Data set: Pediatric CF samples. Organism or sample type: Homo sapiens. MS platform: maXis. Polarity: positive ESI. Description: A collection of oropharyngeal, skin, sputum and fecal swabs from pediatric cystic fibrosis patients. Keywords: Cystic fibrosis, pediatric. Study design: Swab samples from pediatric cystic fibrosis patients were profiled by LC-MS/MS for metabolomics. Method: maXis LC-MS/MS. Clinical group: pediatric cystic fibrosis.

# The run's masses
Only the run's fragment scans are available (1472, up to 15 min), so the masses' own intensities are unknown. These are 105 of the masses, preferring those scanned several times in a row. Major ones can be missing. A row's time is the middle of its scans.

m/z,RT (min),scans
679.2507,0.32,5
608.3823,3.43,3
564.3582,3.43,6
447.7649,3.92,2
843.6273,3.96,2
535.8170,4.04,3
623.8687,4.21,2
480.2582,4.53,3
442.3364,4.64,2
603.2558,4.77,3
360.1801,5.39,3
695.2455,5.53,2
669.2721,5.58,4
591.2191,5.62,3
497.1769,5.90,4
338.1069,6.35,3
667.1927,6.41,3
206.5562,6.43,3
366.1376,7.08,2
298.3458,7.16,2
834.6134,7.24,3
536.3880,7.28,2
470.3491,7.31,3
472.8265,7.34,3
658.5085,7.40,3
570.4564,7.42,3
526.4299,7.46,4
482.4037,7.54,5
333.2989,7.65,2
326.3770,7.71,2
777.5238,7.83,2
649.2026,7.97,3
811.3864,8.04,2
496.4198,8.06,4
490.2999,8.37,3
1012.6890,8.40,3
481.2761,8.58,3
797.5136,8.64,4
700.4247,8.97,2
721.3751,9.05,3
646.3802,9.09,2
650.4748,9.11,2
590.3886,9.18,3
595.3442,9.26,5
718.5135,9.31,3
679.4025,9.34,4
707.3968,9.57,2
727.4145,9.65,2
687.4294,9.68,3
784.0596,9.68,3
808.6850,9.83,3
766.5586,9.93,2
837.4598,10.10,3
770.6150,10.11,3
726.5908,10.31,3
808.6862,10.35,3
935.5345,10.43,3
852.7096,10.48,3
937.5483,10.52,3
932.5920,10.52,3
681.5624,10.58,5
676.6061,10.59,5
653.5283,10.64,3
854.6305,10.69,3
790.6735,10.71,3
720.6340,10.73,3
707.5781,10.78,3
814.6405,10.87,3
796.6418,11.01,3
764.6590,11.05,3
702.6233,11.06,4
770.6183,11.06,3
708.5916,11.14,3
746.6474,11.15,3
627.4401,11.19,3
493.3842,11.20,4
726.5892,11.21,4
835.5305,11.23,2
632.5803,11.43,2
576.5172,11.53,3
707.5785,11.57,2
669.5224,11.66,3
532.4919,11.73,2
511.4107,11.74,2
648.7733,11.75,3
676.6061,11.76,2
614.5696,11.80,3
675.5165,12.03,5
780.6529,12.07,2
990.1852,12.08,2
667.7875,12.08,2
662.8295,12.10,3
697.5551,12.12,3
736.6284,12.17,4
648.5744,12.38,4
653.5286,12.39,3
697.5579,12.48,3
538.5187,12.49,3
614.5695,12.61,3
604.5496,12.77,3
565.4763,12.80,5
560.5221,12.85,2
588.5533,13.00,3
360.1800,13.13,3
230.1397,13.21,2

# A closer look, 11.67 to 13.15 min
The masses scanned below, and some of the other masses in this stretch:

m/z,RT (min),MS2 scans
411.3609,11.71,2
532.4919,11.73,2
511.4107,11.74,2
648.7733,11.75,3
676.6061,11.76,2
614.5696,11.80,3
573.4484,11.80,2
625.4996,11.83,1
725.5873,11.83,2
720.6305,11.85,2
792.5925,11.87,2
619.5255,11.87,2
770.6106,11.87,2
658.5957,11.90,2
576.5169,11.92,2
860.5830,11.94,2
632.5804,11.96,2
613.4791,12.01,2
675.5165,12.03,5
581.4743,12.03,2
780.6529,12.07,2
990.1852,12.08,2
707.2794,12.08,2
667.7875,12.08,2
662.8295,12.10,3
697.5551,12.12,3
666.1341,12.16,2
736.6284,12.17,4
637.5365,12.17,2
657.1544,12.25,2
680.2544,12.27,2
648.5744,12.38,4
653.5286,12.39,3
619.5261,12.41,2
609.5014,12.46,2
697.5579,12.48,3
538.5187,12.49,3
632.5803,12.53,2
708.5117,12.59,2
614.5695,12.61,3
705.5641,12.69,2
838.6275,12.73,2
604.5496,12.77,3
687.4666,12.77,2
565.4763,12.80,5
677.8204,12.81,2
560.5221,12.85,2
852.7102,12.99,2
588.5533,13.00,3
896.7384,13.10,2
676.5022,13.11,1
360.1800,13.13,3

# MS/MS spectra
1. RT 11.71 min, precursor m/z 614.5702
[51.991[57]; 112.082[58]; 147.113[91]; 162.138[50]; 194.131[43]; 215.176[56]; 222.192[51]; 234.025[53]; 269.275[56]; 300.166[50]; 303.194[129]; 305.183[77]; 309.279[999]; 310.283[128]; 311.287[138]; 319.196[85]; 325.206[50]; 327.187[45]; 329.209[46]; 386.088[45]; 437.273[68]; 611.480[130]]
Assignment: Best ion formula, uncertain: C37H76NO5+.
Peaks: m/z 309.279 C20H37O2+

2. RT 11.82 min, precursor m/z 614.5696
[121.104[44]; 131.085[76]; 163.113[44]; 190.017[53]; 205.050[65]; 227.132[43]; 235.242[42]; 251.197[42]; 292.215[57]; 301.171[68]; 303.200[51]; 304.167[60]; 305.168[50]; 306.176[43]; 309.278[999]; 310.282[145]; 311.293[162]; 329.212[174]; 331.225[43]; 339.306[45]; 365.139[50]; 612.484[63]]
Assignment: Best ion formula, uncertain: C37H76NO5+.
Peaks: m/z 131.085 C10H11+; m/z 235.242 C17H31+; m/z 309.278 C20H37O2+; m/z 311.293 C20H39O2+

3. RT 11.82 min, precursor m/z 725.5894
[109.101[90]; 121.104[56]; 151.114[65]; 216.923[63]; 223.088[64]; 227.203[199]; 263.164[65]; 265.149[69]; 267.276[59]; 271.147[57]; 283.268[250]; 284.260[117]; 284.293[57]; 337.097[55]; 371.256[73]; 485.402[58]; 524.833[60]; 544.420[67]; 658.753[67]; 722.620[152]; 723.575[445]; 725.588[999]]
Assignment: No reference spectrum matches. No formula scored well. Low-mass fragments fit 109.101 C8H13+.

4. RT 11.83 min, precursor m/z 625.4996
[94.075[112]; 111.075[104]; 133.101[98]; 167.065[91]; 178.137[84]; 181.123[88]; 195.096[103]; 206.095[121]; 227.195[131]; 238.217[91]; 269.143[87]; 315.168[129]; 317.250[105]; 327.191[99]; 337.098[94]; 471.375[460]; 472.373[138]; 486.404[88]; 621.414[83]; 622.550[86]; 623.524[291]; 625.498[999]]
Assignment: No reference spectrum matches. No formula scored well. Low-mass fragments fit 133.101 C10H13+.

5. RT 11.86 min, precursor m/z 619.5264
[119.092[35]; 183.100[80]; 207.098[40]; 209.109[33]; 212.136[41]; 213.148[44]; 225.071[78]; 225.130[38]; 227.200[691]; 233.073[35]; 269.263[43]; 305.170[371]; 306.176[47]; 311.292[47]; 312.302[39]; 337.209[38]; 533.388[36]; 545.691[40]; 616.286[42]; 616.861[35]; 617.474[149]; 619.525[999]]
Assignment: Best ion formula, uncertain: C39H71O5+.
Peaks: m/z 183.100 C10H15O3+; m/z 213.148 C12H21O3+; m/z 227.200 C14H27O2+; m/z 311.292 C20H39O2+; m/z 619.525 C39H71O5+ precursor

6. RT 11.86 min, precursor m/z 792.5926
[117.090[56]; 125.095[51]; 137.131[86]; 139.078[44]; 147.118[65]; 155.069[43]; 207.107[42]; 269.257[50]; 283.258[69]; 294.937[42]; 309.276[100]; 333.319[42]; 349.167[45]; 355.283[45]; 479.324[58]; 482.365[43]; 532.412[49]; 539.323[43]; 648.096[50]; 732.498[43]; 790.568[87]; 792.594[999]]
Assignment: Composition C44H83NNaO9+; not identified further. Another ion of the same compound would help confirm this.

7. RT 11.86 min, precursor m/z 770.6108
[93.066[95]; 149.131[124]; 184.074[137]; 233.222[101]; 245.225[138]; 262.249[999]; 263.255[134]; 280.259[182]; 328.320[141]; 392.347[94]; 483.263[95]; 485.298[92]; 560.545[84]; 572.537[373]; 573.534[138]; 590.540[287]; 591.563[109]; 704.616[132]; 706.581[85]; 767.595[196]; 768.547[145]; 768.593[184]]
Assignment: Composition C44H84NO9+; not identified further.

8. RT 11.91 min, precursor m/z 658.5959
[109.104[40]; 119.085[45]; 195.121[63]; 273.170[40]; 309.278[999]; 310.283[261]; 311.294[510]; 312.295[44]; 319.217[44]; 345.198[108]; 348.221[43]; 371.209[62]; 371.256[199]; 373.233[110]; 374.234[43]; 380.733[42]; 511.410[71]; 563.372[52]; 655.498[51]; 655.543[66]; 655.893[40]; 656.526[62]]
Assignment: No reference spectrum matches. Tentative formulas, best first: C39H80NO6+, score 0.33.

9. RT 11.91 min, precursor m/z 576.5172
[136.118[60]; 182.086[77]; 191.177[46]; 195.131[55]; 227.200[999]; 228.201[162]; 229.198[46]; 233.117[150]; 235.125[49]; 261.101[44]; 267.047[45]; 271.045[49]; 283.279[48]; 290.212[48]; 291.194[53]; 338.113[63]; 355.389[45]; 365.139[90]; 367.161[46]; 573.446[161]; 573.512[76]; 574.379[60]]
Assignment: Likely formula C33H66O6 ([M+NH4]+, ion C33H70NO6+). This scan alone may not settle the call.
Structure candidates for C33H66O6 [M+NH4]+, most likely first: 2-[2-[2-(2-tridecoxyethoxy)ethoxy]ethoxy]ethyl dodecanoate, CCCCCCCCCCCCCOCCOCCOCCOCCOC(=O)CCCCCCCCCCC: 0.46; none of these: 0.54
Peaks: m/z 227.200 C14H27O2+

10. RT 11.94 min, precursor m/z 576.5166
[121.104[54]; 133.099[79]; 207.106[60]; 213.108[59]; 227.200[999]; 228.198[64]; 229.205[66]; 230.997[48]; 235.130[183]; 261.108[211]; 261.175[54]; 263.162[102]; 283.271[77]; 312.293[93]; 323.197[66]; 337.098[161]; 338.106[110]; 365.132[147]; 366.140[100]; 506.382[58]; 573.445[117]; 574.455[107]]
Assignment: Best ion formula, uncertain: C33H70NO6+. This scan alone may not settle the call.

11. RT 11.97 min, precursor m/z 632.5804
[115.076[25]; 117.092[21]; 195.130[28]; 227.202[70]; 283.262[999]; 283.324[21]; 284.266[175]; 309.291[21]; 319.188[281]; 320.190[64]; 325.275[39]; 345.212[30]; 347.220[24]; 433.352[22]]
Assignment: [M+NH4]+ of C37H74O6; a weak lead is CCCCCCCCCCCCCCCC(=O)OCCOCCOCCOCCOCCCCCCCCCCCCC or something close to it. Class: Fatty Acyls.
Structure candidates for C37H74O6 [M+NH4]+, most likely first: CCCCCCCCCCCCCCCC(=O)OCCOCCOCCOCCOCCCCCCCCCCCCC: 0.39; none of these: 0.61
Peaks: m/z 283.262 C18H35O2+

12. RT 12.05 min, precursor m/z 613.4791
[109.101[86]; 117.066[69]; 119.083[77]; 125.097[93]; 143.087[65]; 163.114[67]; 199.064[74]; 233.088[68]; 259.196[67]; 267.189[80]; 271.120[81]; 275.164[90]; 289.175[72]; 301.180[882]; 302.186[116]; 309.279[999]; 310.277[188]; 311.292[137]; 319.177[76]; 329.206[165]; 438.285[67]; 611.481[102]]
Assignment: Best ion formula, uncertain: C39H65O5+. This scan alone may not settle the call.
Peaks: m/z 109.101 C8H13+; m/z 275.164 C17H23O3+; m/z 301.180 C19H25O3+; m/z 302.186 C19H26O3+•; m/z 309.279 C20H37O2+; m/z 311.292 C20H39O2+

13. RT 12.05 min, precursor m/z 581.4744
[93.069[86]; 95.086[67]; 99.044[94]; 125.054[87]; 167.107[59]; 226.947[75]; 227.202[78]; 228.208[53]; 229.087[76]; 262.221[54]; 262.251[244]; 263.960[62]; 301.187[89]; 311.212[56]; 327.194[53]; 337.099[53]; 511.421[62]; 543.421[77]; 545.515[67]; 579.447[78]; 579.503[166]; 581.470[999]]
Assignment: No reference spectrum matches. No formula scored well. Low-mass fragments fit 99.044 C5H7O2+, 95.086 C7H11+, 93.069 C7H9+.

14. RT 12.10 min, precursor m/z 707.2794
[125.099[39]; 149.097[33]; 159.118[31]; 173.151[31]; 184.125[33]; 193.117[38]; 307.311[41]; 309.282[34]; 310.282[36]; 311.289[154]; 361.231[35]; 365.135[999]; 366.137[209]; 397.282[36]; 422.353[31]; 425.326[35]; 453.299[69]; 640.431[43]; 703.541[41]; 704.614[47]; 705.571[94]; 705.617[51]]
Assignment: Best ion formula, uncertain: C40H44NaO10+.
Peaks: m/z 365.135 C20H22NaO5+

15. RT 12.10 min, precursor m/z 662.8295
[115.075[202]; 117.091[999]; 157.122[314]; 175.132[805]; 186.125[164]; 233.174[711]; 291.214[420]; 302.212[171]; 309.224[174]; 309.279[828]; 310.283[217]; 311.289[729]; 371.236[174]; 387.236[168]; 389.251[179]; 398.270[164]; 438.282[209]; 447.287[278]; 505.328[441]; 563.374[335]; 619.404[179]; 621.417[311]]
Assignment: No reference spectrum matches. No formula scored well. Low-mass fragments fit 157.122 C9H17O2+, 117.091 C6H13O2+, 115.075 C6H11O2+.

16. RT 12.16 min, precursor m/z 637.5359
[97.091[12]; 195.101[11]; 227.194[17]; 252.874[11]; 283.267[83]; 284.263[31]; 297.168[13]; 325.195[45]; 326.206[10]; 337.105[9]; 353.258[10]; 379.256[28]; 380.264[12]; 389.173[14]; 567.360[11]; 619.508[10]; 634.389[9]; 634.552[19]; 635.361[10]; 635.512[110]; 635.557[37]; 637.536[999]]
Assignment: Best ion formula, uncertain: C39H73O6+. This scan alone may not settle the call.

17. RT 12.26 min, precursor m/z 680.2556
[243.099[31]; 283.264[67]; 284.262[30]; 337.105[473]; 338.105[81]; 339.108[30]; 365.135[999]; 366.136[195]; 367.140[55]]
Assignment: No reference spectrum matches. Tentative formulas, best first: C36H39N3NaO9+, score 0.11.

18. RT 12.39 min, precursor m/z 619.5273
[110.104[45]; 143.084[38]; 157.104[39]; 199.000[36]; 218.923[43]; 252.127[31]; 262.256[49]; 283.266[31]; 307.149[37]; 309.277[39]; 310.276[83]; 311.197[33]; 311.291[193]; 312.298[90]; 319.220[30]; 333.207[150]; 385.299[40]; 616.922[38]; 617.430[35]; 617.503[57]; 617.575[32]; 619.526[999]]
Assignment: Best ion formula, uncertain: C39H71O5+.

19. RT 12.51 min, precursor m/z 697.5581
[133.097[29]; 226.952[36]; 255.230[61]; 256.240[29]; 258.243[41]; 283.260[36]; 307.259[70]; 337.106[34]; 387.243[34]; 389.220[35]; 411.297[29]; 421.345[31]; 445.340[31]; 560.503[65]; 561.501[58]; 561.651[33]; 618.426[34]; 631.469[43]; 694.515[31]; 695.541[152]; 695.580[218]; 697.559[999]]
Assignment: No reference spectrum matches. No formula scored well.

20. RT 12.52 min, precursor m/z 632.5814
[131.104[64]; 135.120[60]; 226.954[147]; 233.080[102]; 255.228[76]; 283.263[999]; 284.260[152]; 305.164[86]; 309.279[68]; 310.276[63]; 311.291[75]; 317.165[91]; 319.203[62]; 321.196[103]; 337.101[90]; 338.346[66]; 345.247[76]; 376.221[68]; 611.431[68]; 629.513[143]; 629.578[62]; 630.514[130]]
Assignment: [M+NH4]+ of C37H74O6; a weak lead is CCCCCCCCCCCCCCCC(=O)OCCOCCOCCOCCOCCCCCCCCCCCCC or something close to it. This scan alone may not settle the call.
Structure candidates for C37H74O6 [M+NH4]+, most likely first: CCCCCCCCCCCCCCCC(=O)OCCOCCOCCOCCOCCCCCCCCCCCCC: 0.36; none of these: 0.64
Peaks: m/z 283.263 C18H35O2+; m/z 309.279 C20H37O2+

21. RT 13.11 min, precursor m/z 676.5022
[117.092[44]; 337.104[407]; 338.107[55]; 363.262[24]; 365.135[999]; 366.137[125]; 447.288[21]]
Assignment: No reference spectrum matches. Tentative formulas, best first: C42H66N3O4+, score 0.08.

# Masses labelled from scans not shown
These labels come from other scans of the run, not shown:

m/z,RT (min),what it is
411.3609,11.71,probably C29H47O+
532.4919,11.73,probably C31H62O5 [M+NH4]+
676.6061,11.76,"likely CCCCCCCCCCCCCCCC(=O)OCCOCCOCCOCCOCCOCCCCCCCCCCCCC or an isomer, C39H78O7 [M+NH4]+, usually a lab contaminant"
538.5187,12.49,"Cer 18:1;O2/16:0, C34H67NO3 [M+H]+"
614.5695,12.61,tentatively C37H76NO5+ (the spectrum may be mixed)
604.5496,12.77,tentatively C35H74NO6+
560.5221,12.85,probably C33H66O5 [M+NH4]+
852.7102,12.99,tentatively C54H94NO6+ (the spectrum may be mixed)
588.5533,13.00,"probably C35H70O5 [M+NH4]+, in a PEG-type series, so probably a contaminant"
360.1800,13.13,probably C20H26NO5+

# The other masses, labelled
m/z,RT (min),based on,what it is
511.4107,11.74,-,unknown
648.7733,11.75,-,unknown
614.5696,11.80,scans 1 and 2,tentatively C37H76NO5+
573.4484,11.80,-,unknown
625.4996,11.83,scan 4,unknown
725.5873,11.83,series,"probably an ethoxylated polymer, in a series with steps of C2H4O"
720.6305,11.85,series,"probably an ethoxylated polymer, in a series with steps of C2H4O"
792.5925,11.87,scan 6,probably C44H83NNaO9+
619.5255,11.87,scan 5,tentatively C39H71O5+
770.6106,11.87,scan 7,probably C44H84NO9+
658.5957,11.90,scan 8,unknown
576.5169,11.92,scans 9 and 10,probably C33H66O6 [M+NH4]+
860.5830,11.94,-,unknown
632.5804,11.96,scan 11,"tentatively CCCCCCCCCCCCCCCC(=O)OCCOCCOCCOCCOCCCCCCCCCCCCC or an isomer, C37H74O6 [M+NH4]+, usually a lab contaminant"
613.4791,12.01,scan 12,tentatively C39H65O5+
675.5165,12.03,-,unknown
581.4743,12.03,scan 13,unknown
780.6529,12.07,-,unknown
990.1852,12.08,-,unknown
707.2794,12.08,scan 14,tentatively C40H44NaO10+
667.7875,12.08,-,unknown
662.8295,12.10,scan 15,unknown
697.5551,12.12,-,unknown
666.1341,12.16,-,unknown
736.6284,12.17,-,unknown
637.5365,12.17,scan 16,"tentatively C39H73O6+, in a PEG-type series, so probably a contaminant"
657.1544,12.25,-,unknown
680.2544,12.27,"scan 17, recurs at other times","unknown (perhaps background, or a peak's tail)"
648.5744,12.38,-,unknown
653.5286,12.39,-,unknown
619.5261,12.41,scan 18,tentatively C39H71O5+
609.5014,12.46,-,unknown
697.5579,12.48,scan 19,unknown
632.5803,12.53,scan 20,"tentatively CCCCCCCCCCCCCCCC(=O)OCCOCCOCCOCCOCCCCCCCCCCCCC or an isomer, C37H74O6 [M+NH4]+, usually a lab contaminant"
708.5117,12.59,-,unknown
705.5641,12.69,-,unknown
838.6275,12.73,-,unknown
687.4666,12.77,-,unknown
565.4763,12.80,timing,probably [M+Na]+ of the molecule that gives 560.5221 (C33H66O5)
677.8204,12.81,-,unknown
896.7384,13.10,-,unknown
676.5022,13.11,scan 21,unknown

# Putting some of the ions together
- At 12.85 min, 2 masses probably come from one molecule, C33H66O5: 560.5221 [M+NH4]+ and 565.4763 [M+Na]+.